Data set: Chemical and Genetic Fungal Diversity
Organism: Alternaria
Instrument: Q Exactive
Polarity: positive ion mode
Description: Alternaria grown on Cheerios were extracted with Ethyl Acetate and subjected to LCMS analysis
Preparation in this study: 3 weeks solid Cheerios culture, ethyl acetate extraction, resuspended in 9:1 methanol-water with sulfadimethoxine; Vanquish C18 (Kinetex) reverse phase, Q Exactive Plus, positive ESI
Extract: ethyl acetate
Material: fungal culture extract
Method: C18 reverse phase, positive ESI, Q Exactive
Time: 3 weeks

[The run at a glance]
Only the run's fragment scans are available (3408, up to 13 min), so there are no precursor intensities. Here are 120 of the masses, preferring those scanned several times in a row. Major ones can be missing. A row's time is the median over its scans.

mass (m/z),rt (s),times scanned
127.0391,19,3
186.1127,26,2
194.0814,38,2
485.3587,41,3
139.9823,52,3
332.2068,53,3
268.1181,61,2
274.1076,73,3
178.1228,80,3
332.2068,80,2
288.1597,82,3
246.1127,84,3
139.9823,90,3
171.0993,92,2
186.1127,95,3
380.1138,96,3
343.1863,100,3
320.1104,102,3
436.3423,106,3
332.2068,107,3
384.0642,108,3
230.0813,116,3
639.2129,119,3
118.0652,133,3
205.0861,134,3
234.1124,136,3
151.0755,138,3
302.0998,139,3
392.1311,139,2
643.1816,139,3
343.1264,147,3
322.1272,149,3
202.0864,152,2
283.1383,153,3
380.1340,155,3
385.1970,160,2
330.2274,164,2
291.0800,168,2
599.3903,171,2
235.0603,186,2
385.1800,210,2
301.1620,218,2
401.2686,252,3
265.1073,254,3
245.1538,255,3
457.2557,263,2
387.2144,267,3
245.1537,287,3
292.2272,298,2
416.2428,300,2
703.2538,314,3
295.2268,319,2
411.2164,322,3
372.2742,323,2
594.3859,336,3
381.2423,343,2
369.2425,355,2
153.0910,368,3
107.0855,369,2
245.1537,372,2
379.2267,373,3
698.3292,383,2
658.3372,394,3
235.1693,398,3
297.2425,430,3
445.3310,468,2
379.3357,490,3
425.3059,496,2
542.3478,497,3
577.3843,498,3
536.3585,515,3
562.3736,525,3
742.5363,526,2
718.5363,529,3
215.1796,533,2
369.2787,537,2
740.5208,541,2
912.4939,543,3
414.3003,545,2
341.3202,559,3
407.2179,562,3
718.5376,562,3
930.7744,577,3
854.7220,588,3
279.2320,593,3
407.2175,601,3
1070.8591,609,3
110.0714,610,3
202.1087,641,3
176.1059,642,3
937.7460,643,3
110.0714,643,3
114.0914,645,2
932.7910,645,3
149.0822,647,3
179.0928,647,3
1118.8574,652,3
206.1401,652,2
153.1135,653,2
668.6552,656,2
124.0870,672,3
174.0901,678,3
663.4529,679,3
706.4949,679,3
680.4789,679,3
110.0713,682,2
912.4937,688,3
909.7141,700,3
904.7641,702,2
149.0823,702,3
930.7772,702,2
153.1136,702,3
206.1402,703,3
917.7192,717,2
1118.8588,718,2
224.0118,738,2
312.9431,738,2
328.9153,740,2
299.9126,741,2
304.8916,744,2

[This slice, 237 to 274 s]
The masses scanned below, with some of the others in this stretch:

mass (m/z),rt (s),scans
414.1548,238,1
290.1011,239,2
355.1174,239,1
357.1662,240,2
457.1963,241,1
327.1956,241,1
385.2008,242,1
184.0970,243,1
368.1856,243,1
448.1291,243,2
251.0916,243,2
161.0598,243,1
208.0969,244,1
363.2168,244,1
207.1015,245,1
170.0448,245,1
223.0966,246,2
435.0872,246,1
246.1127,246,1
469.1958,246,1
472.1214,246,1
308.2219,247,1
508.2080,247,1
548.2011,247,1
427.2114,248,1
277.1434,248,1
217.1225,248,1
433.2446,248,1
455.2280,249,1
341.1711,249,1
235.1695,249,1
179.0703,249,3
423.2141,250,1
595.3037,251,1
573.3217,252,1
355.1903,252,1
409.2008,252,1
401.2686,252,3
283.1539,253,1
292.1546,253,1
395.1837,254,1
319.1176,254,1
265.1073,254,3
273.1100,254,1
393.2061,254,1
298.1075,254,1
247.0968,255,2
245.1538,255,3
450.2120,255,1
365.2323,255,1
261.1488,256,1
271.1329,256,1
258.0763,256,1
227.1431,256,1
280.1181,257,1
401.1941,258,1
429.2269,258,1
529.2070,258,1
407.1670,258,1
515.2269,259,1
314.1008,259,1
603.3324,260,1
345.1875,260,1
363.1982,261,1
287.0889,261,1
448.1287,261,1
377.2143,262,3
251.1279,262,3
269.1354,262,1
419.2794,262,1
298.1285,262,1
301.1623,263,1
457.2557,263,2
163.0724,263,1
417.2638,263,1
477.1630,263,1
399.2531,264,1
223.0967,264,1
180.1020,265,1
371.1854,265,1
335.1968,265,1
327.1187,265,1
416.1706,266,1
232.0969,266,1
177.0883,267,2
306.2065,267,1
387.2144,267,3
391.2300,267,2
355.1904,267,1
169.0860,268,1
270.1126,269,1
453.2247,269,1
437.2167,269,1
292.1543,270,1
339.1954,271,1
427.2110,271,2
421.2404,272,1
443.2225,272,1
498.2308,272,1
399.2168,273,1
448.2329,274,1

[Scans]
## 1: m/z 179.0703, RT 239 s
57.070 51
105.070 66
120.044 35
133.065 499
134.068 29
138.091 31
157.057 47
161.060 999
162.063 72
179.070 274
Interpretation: Composition C10H11O3+; not identified further. Likely class: Cinnamic acids and derivatives.
Fragment ions: m/z 105.070 C8H9+; m/z 133.065 C9H9O+; m/z 161.060 C10H9O2+; m/z 179.070 precursor

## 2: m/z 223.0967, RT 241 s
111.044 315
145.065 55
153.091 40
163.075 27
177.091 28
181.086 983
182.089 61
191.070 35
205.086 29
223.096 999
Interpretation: Composition C12H15O4+; not identified further.
Fragment ions: m/z 111.044 C6H7O2+; m/z 145.065 C10H9O+; m/z 153.091 C9H13O2+; m/z 181.086 C10H13O3+; m/z 223.096 precursor

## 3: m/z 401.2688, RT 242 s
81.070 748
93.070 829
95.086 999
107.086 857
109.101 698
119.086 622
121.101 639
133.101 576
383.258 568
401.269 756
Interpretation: Composition C25H37O4+; not identified further.
Fragment ions: m/z 81.070 C6H9+; m/z 93.070 C7H9+; m/z 95.086 C7H11+; m/z 107.086 C8H11+; m/z 109.101 C8H13+; m/z 119.086 C9H11+; m/z 121.101 C9H13+; m/z 133.101 C10H13+; m/z 383.258 C25H35O3+; m/z 401.269 precursor

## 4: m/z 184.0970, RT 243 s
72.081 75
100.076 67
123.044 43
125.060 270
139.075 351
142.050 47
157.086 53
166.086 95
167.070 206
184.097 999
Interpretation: Composition C9H14NO3+; not identified further.
Fragment ions: m/z 72.081 C4H10N+; m/z 100.076 C5H10NO+; m/z 123.044 C7H7O2+; m/z 125.060 C7H9O2+; m/z 139.075 C8H11O2+; m/z 142.050 C6H8NO3+; m/z 157.086 C8H13O3+; m/z 166.086 C9H12NO2+; m/z 167.070 C9H11O3+; m/z 184.097 precursor

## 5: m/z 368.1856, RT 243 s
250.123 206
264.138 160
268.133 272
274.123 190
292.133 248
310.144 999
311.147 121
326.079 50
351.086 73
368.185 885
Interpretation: Composition C22H26NO4+; not identified further.
Fragment ions: m/z 250.123 C17H16NO+; m/z 264.138 C18H18NO+; m/z 268.133 C17H18NO2+; m/z 274.123 C19H16NO+; m/z 292.133 C19H18NO2+; m/z 310.144 C19H20NO3+; m/z 368.185 precursor

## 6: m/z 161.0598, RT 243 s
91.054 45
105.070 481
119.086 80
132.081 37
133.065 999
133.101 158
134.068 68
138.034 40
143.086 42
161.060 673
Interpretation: Composition C10H9O2+; not identified further.
Chance of each structure: 2-Methoxycinnamic acid, COc1ccccc1C=CC(=O)O as [M+H-H2O]+ (0.08); 6-Methylcoumarin, Cc1ccc2oc(=O)ccc2c1 as [M+H]+ (0.03); none of these (0.89)
Fragment ions: m/z 91.054 C7H7+; m/z 105.070 C8H9+; m/z 133.065 C9H9O+; m/z 161.060 precursor

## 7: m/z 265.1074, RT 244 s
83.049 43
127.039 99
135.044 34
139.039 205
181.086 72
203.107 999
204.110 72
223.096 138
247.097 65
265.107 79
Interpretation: Composition C14H17O5+; not identified further.
Fragment ions: m/z 83.049 C5H7O+; m/z 127.039 C6H7O3+; m/z 139.039 C7H7O3+; m/z 181.086 C10H13O3+; m/z 203.107 C13H15O2+; m/z 223.096 C12H15O4+; m/z 247.097 C14H15O4+; m/z 265.107 precursor

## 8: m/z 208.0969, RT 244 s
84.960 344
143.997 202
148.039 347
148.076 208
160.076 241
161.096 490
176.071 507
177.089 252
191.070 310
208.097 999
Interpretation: Composition C11H14NO3+; not identified further.
Fragment ions: m/z 148.039 C8H6NO2+; m/z 148.076 C9H10NO+; m/z 160.076 C10H10NO+; m/z 176.071 C10H10NO2+; m/z 191.070 C11H11O3+; m/z 208.097 precursor

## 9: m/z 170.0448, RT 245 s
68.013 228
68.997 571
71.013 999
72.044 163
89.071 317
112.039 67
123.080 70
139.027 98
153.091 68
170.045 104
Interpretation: Ion C7H8NO4+, likely [M+H]+ of C7H7NO4; structure open.
Fragment ions: m/z 68.013 C3H2NO+; m/z 68.997 C3HO2+; m/z 71.013 C3H3O2+; m/z 72.044 C3H6NO+; m/z 112.039 C5H6NO2+; m/z 170.045 precursor

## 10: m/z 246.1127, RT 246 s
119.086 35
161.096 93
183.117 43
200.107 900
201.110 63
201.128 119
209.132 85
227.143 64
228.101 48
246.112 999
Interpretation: Composition C14H16NO3+; not identified further.
Fragment ions: m/z 161.096 C11H13O+; m/z 200.107 C13H14NO+; m/z 228.101 C14H14NO2+; m/z 246.112 precursor

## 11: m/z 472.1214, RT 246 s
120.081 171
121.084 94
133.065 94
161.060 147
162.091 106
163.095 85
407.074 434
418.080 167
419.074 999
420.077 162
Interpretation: Ion C21H23NNaO10+, likely [M+Na]+ of C21H23NO10; structure open. This scan alone may not settle the call.
Fragment ions: m/z 120.081 C8H10N+; m/z 133.065 C9H9O+; m/z 161.060 C10H9O2+; m/z 162.091 C10H12NO+

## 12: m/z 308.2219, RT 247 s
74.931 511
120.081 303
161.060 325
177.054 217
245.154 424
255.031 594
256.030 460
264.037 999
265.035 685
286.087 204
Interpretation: Tentative composition C18H30NO3+. Some main peaks are unassigned, so the spectrum may be mixed.

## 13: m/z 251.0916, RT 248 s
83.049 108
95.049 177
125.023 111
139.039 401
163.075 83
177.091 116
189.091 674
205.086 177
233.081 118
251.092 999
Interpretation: Ion C13H15O5+, likely [M+H]+ of C13H14O5; structure open.
Fragment ions: m/z 83.049 C5H7O+; m/z 95.049 C6H7O+; m/z 125.023 C6H5O3+; m/z 139.039 C7H7O3+; m/z 163.075 C10H11O2+; m/z 177.091 C11H13O2+; m/z 189.091 C12H13O2+; m/z 205.086 C12H13O3+; m/z 233.081 C13H13O4+; m/z 251.092 precursor

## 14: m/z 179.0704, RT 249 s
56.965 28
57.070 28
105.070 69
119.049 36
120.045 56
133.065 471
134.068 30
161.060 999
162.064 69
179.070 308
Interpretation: Composition C10H11O3+; not identified further.
Fragment ions: m/z 105.070 C8H9+; m/z 133.065 C9H9O+; m/z 161.060 C10H9O2+; m/z 179.070 precursor

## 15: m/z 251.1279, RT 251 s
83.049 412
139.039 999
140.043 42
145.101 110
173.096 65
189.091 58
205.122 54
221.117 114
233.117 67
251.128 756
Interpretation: Composition C14H19O4+; not identified further. Likely class: Pyrans.
Fragment ions: m/z 83.049 C5H7O+; m/z 139.039 C7H7O3+; m/z 145.101 C11H13+; m/z 173.096 C12H13O+; m/z 189.091 C12H13O2+; m/z 205.122 C13H17O2+; m/z 221.117 C13H17O3+; m/z 233.117 C14H17O3+; m/z 251.128 precursor

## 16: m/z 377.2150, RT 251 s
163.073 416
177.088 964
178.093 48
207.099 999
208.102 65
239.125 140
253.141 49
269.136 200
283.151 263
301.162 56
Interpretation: Level 2: C14H28N6O6 | [M+H]+ | COCN(CO)c1nc(N(COC)COC)nc(N(COC)COC)n1.
Fragment ions: m/z 163.073 C6H7N6+; m/z 177.088 C7H9N6+; m/z 207.099 C8H11N6O+; m/z 283.151 C11H19N6O3+; m/z 301.162 C11H21N6O4+

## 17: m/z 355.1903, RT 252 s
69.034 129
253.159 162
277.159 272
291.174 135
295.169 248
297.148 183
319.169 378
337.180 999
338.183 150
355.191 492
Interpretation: Composition C22H27O4+; not identified further.
Fragment ions: m/z 69.034 C4H5O+; m/z 253.159 C18H21O+; m/z 277.159 C20H21O+; m/z 291.174 C21H23O+; m/z 295.169 C20H23O2+; m/z 297.148 C19H21O3+; m/z 319.169 C22H23O2+; m/z 337.180 C22H25O3+; m/z 355.191 precursor

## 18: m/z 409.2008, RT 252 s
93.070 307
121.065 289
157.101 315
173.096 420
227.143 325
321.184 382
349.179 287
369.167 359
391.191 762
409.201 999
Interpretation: Composition C25H29O5+; not identified further.
Fragment ions: m/z 93.070 C7H9+; m/z 121.065 C8H9O+; m/z 157.101 C12H13+; m/z 173.096 C12H13O+; m/z 227.143 C16H19O+; m/z 321.184 C22H25O2+; m/z 349.179 C23H25O3+; m/z 391.191 C25H27O4+; m/z 409.201 precursor

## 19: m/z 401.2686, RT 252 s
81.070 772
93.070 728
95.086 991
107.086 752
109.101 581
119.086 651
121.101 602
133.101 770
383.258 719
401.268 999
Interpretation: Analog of terpestacin (CC1=CCC2(C)C(=O)C(=O)C(=C(C)CO)C2CCC(C)C(O)CCC(C)=CCC1); mass difference -2.0157, -H2. That gives C25H36O4 ([M+H]+). Probably two fewer hydrogens (one more ring or double bond); the site is not known. The link is tentative.
Fragment ions: m/z 81.070 C6H9+; m/z 93.070 C7H9+; m/z 95.086 C7H11+; m/z 107.086 C8H11+; m/z 109.101 C8H13+; m/z 119.086 C9H11+; m/z 121.101 C9H13+; m/z 133.101 C10H13+; m/z 383.258 C25H35O3+; m/z 401.268 precursor

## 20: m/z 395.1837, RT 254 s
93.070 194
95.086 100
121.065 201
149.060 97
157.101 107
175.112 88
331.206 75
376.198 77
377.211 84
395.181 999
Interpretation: Tentative composition C22H28NaO5+. This ion alone may not settle the call.
Fragment ions: m/z 93.070 C7H9+; m/z 95.086 C7H11+; m/z 121.065 C8H9O+; m/z 149.060 C9H9O2+; m/z 157.101 C12H13+; m/z 175.112 C12H15O+; m/z 395.181 precursor

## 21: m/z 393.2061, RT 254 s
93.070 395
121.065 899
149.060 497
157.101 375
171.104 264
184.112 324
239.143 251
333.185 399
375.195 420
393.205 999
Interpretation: Composition C25H29O4+; not identified further.
Fragment ions: m/z 93.070 C7H9+; m/z 121.065 C8H9O+; m/z 149.060 C9H9O2+; m/z 157.101 C12H13+; m/z 239.143 C17H19O+; m/z 333.185 C23H25O2+; m/z 375.195 C25H27O3+; m/z 393.205 precursor

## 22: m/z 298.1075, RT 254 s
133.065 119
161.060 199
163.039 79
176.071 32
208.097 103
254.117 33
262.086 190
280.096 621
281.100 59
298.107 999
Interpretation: Ion C17H16NO4+, likely [M+H]+ of C17H15NO4; structure open.
Fragment ions: m/z 133.065 C9H9O+; m/z 161.060 C10H9O2+; m/z 163.039 C9H7O3+; m/z 176.071 C10H10NO2+; m/z 254.117 C16H16NO2+; m/z 262.086 C17H12NO2+; m/z 280.096 C17H14NO3+; m/z 298.107 precursor

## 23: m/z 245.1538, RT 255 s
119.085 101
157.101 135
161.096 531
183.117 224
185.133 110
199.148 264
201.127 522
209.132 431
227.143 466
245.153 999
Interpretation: Composition C16H21O2+; not identified further.
Fragment ions: m/z 119.085 C9H11+; m/z 157.101 C12H13+; m/z 161.096 C11H13O+; m/z 183.117 C14H15+; m/z 185.133 C14H17+; m/z 199.148 C15H19+; m/z 201.127 C14H17O+; m/z 209.132 C16H17+; m/z 227.143 C16H19O+; m/z 245.153 precursor

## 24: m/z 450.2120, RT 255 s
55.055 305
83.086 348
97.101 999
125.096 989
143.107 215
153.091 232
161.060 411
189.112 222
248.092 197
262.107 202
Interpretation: Tentative composition C23H32NO8+.
Fragment ions: m/z 55.055 C4H7+; m/z 83.086 C6H11+; m/z 97.101 C7H13+; m/z 125.096 C8H13O+; m/z 143.107 C8H15O2+; m/z 153.091 C9H13O2+; m/z 161.060 C10H9O2+; m/z 189.112 C9H17O4+; m/z 248.092 C13H14NO4+; m/z 262.107 C14H16NO4+

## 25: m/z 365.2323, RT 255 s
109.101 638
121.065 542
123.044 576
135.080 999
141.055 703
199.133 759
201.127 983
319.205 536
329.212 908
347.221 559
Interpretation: Ion C21H33O5+, likely [M+H]+ of C21H32O5; structure open. Likely class: Prenol lipids.
Fragment ions: m/z 109.101 C8H13+; m/z 121.065 C8H9O+; m/z 123.044 C7H7O2+; m/z 135.080 C9H11O+; m/z 141.055 C7H9O3+; m/z 199.133 C11H19O3+; m/z 201.127 C14H17O+; m/z 329.212 C21H29O3+; m/z 347.221 C21H31O4+

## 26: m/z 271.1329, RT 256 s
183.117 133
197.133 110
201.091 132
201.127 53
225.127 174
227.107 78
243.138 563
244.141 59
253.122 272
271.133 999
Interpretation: Composition C17H19O3+; not identified further.
Fragment ions: m/z 183.117 C14H15+; m/z 197.133 C15H17+; m/z 201.091 C13H13O2+; m/z 201.127 C14H17O+; m/z 225.127 C16H17O+; m/z 227.107 C15H15O2+; m/z 243.138 C16H19O2+; m/z 253.122 C17H17O2+; m/z 271.133 precursor

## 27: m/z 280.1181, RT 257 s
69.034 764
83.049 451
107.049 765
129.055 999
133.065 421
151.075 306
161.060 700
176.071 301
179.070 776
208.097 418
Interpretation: Composition C14H18NO5+; not identified further.
Chance of each structure for C14H17NO5 [M+H]+: C=C1C(O)C2(C(=O)N1OC)C(=CCC)C=CC(=O)C2O (0.26); C=C1C2OC3(O)CC4OC3C2(C(=O)N1OC)C4C=CC (0.07); CCC=C1C=CC(=O)C(O)C12C(=O)N(OC)C1(C)OC21 (0.05); none of these (0.62)
Fragment ions: m/z 69.034 C4H5O+; m/z 83.049 C5H7O+; m/z 107.049 C7H7O+; m/z 129.055 C6H9O3+; m/z 133.065 C9H9O+; m/z 151.075 C9H11O2+; m/z 161.060 C10H9O2+; m/z 176.071 C10H10NO2+; m/z 179.070 C10H11O3+; m/z 208.097 C11H14NO3+

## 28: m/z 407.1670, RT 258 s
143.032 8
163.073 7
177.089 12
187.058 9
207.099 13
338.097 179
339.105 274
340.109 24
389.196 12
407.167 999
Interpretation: Ion C19H28NaO8+, likely [M+Na]+ of C19H28O8; structure open.
Fragment ions: m/z 177.089 C9H14NaO2+; m/z 207.099 C10H16NaO3+; m/z 338.097 C14H19NaO8+•; m/z 339.105 C14H20NaO8+; m/z 407.167 precursor

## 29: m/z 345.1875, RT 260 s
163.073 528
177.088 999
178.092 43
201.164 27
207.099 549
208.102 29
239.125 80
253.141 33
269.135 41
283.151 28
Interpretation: Tentative composition C13H25N6O5+. This ion alone may not settle the call.
Fragment ions: m/z 163.073 C6H7N6+; m/z 177.088 C7H9N6+; m/z 239.125 C9H15N6O2+; m/z 269.135 C10H17N6O3+

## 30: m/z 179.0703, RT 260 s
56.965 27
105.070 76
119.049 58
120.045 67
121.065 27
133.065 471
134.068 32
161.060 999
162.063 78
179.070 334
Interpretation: Composition C10H11O3+; not identified further. Possibly formed in the source.
Fragment ions: m/z 105.070 C8H9+; m/z 119.049 C8H7O+; m/z 133.065 C9H9O+; m/z 161.060 C10H9O2+; m/z 179.070 precursor

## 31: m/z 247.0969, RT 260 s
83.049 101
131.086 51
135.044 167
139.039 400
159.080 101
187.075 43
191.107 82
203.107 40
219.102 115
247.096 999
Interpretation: Composition C14H15O4+; not identified further.
Fragment ions: m/z 83.049 C5H7O+; m/z 131.086 C10H11+; m/z 135.044 C8H7O2+; m/z 139.039 C7H7O3+; m/z 159.080 C11H11O+; m/z 187.075 C12H11O2+; m/z 191.107 C12H15O2+; m/z 203.107 C13H15O2+; m/z 219.102 C13H15O3+; m/z 247.096 precursor

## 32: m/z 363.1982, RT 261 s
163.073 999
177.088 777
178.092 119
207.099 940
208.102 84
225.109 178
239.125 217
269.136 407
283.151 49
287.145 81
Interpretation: Ion C13H27N6O6+, likely [M+H]+ of C13H26N6O6; structure open. Likely class: Organonitrogen compounds.
Chance of each structure for C13H26N6O6 [M+H]+: COCN(CO)c1nc(N(CO)COC)nc(N(COC)COC)n1 (0.46); COCN(COC)c1nc(N(CO)CO)nc(N(COC)COC)n1 (0.23); none of these (0.31)
Fragment ions: m/z 163.073 C6H7N6+; m/z 177.088 C7H9N6+; m/z 269.136 C10H17N6O3+; m/z 283.151 C11H19N6O3+; m/z 287.145 C10H19N6O4+

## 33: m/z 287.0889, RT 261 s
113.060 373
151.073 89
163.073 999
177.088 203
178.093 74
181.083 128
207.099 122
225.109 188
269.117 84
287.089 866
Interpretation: Tentative composition C14H16NaO5+.
Fragment ions: m/z 113.060 C6H9O2+; m/z 151.073 C7H12NaO2+; m/z 163.073 C8H12NaO2+; m/z 287.089 precursor

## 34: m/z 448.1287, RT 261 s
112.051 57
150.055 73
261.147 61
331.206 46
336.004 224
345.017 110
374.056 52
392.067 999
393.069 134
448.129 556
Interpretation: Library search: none. Tentative formulas, best first: C19H22N5O6S+ 0.29. Precursor loses C4H8 to 392.067. Low-mass fragments fit 112.051 C4H6N3O+.

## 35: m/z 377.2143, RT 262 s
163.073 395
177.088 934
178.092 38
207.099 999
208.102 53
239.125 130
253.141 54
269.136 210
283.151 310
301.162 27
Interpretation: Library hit: COCN(CO)c1nc(N(COC)COC)nc(N(COC)COC)n1; C14H28N6O6; [M+H]+.
Fragment ions: m/z 163.073 C6H7N6+; m/z 177.088 C7H9N6+; m/z 207.099 C8H11N6O+; m/z 283.151 C11H19N6O3+; m/z 301.162 C11H21N6O4+

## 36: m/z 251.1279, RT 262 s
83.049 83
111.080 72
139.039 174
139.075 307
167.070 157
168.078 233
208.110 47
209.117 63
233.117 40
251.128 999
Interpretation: Composition C14H19O4+; not identified further.
Fragment ions: m/z 83.049 C5H7O+; m/z 111.080 C7H11O+; m/z 139.039 C7H7O3+; m/z 139.075 C8H11O2+; m/z 167.070 C9H11O3+; m/z 168.078 C9H12O3+•; m/z 208.110 C12H16O3+•; m/z 209.117 C12H17O3+; m/z 233.117 C14H17O3+; m/z 251.128 precursor

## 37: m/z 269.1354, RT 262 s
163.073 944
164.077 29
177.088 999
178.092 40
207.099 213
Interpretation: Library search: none. Formula: undetermined.

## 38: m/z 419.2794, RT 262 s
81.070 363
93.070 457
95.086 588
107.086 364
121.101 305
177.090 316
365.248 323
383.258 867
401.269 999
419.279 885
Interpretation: Ion C25H39O5+, likely [M+H]+ of C25H38O5; structure open.
Fragment ions: m/z 81.070 C6H9+; m/z 93.070 C7H9+; m/z 95.086 C7H11+; m/z 107.086 C8H11+; m/z 121.101 C9H13+; m/z 177.090 C11H13O2+; m/z 365.248 C25H33O2+; m/z 383.258 C25H35O3+; m/z 401.269 C25H37O4+; m/z 419.279 precursor

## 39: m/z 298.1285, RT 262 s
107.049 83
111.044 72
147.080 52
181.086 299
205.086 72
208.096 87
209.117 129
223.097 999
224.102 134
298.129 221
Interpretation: Tentative composition C14H20NO6+.
Fragment ions: m/z 107.049 C7H7O+; m/z 111.044 C6H7O2+; m/z 147.080 C10H11O+; m/z 181.086 C10H13O3+; m/z 205.086 C12H13O3+; m/z 208.096 C11H14NO3+; m/z 209.117 C12H17O3+; m/z 223.097 C12H15O4+; m/z 298.129 precursor

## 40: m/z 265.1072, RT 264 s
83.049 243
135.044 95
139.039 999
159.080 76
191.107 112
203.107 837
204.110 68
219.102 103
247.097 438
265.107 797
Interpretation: Composition C14H17O5+; not identified further.
Fragment ions: m/z 83.049 C5H7O+; m/z 135.044 C8H7O2+; m/z 139.039 C7H7O3+; m/z 159.080 C11H11O+; m/z 191.107 C12H15O2+; m/z 203.107 C13H15O2+; m/z 219.102 C13H15O3+; m/z 247.097 C14H15O4+; m/z 265.107 precursor

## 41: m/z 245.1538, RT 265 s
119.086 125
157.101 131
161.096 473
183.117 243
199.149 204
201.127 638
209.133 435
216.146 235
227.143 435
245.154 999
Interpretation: Composition C16H21O2+; not identified further.
Fragment ions: m/z 119.086 C9H11+; m/z 157.101 C12H13+; m/z 161.096 C11H13O+; m/z 183.117 C14H15+; m/z 199.149 C15H19+; m/z 201.127 C14H17O+; m/z 209.133 C16H17+; m/z 227.143 C16H19O+; m/z 245.154 precursor

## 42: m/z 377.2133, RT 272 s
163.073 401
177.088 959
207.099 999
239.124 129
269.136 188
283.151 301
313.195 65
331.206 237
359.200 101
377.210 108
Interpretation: C14H28N6O6, [M+H]+: COCN(CO)c1nc(N(COC)COC)nc(N(COC)COC)n1 or an isomer (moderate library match).
Fragment ions: m/z 163.073 C6H7N6+; m/z 177.088 C7H9N6+; m/z 207.099 C8H11N6O+; m/z 239.124 C8H19N2O6+; m/z 283.151 C11H19N6O3+

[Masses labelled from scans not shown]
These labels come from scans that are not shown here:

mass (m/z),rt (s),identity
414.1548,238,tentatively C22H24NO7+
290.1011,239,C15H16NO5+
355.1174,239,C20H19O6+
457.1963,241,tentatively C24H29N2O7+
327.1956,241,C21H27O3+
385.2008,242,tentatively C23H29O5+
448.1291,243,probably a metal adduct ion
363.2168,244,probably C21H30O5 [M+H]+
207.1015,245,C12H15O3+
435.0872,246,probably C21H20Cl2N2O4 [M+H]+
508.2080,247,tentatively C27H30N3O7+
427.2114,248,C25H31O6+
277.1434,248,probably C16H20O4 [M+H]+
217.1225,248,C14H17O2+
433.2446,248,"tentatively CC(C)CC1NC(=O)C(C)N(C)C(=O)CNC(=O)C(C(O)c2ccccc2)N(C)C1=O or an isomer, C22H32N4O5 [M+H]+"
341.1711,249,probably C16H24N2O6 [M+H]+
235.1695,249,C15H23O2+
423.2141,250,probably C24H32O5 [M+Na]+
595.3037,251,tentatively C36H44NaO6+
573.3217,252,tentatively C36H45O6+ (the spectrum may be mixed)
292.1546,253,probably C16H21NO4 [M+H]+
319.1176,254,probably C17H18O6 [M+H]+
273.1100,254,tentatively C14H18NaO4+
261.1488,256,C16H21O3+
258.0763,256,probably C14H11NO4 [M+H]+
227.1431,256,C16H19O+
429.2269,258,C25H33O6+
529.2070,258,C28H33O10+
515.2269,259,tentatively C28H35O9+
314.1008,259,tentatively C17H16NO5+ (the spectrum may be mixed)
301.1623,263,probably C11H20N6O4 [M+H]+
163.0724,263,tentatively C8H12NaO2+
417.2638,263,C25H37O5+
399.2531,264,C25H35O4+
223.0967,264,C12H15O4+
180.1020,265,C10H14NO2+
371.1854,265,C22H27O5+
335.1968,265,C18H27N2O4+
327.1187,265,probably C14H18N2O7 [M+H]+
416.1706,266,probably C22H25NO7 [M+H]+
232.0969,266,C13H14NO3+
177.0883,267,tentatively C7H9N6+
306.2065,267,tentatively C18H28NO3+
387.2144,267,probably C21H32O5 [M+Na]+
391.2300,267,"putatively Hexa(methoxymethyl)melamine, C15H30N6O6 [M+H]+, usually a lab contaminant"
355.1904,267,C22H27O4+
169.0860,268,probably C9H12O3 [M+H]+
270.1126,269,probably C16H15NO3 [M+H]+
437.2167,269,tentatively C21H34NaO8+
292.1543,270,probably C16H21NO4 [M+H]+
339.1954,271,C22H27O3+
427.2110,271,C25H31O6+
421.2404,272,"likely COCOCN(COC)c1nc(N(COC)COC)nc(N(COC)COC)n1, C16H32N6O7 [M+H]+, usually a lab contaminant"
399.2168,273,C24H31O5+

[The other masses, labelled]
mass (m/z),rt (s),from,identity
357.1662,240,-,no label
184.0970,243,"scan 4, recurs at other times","C9H14NO3+ (perhaps background, or a peak's tail)"
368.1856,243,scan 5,C22H26NO4+
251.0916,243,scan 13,probably C13H14O5 [M+H]+
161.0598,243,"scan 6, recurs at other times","C10H9O2+ (perhaps background, or a peak's tail)"
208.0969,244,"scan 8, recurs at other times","C11H14NO3+ (perhaps background, or a peak's tail)"
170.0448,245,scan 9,probably C7H7NO4 [M+H]+
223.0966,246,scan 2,C12H15O4+
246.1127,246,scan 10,C14H16NO3+
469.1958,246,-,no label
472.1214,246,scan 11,probably C21H23NO10 [M+Na]+
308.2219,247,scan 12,tentatively C18H30NO3+ (the spectrum may be mixed)
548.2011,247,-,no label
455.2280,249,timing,probably [M+Na]+ of the molecule that gives 433.2446 (C22H32N4O5)
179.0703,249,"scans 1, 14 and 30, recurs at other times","C10H11O3+ (perhaps background, or a peak's tail)"
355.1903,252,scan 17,C22H27O4+
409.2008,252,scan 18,C25H29O5+
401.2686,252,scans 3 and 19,probably C25H36O4 [M+H]+
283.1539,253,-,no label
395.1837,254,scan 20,tentatively C22H28NaO5+
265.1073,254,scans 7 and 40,C14H17O5+
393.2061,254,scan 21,C25H29O4+
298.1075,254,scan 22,probably C17H15NO4 [M+H]+
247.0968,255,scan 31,C14H15O4+
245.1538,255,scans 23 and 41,C16H21O2+
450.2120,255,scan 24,tentatively C23H32NO8+
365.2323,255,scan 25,probably C21H32O5 [M+H]+
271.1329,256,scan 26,C17H19O3+
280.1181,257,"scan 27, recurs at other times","C14H18NO5+ (perhaps background, or a peak's tail)"
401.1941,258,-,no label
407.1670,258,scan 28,probably C19H28O8 [M+Na]+
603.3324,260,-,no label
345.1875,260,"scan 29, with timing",probably [M+H-H2O]+ of the molecule that gives 363.1982 (C13H26N6O6)
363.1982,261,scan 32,probably C13H26N6O6 [M+H]+
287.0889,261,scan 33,tentatively C14H16NaO5+
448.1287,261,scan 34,no label
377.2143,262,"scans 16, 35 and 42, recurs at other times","putatively COCN(CO)c1nc(N(COC)COC)nc(N(COC)COC)n1, C14H28N6O6 [M+H]+, usually a lab contaminant (perhaps background, or a peak's tail)"
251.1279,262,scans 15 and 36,C14H19O4+
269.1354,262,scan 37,no label
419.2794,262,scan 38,probably C25H38O5 [M+H]+
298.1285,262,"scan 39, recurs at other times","tentatively C14H20NO6+ (perhaps background, or a peak's tail)"
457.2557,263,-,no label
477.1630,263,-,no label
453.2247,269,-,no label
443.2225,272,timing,"probably [M+Na]+ of the molecule that gives 421.2404 (likely COCOCN(COC)c1nc(N(COC)COC)nc(N(COC)COC)n1), usually a lab contaminant"
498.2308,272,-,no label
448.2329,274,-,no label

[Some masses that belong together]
- At 248 s, 2 masses probably come from one molecule, tentatively CC(C)CC1NC(=O)C(C)N(C)C(=O)CNC(=O)C(C(O)c2ccccc2)N(C)C1=O or an isomer (C22H32N4O5): 433.2446 [M+H]+ and 455.2280 [M+Na]+.
- At 261 s, 2 masses probably come from one molecule, C13H26N6O6: 363.1982 [M+H]+ and 345.1875 [M+H-H2O]+.
- At 272 s, 2 masses probably come from one molecule, likely COCOCN(COC)c1nc(N(COC)COC)nc(N(COC)COC)n1 (C16H32N6O7), usually a lab contaminant: 421.2404 [M+H]+ and 443.2225 [M+Na]+.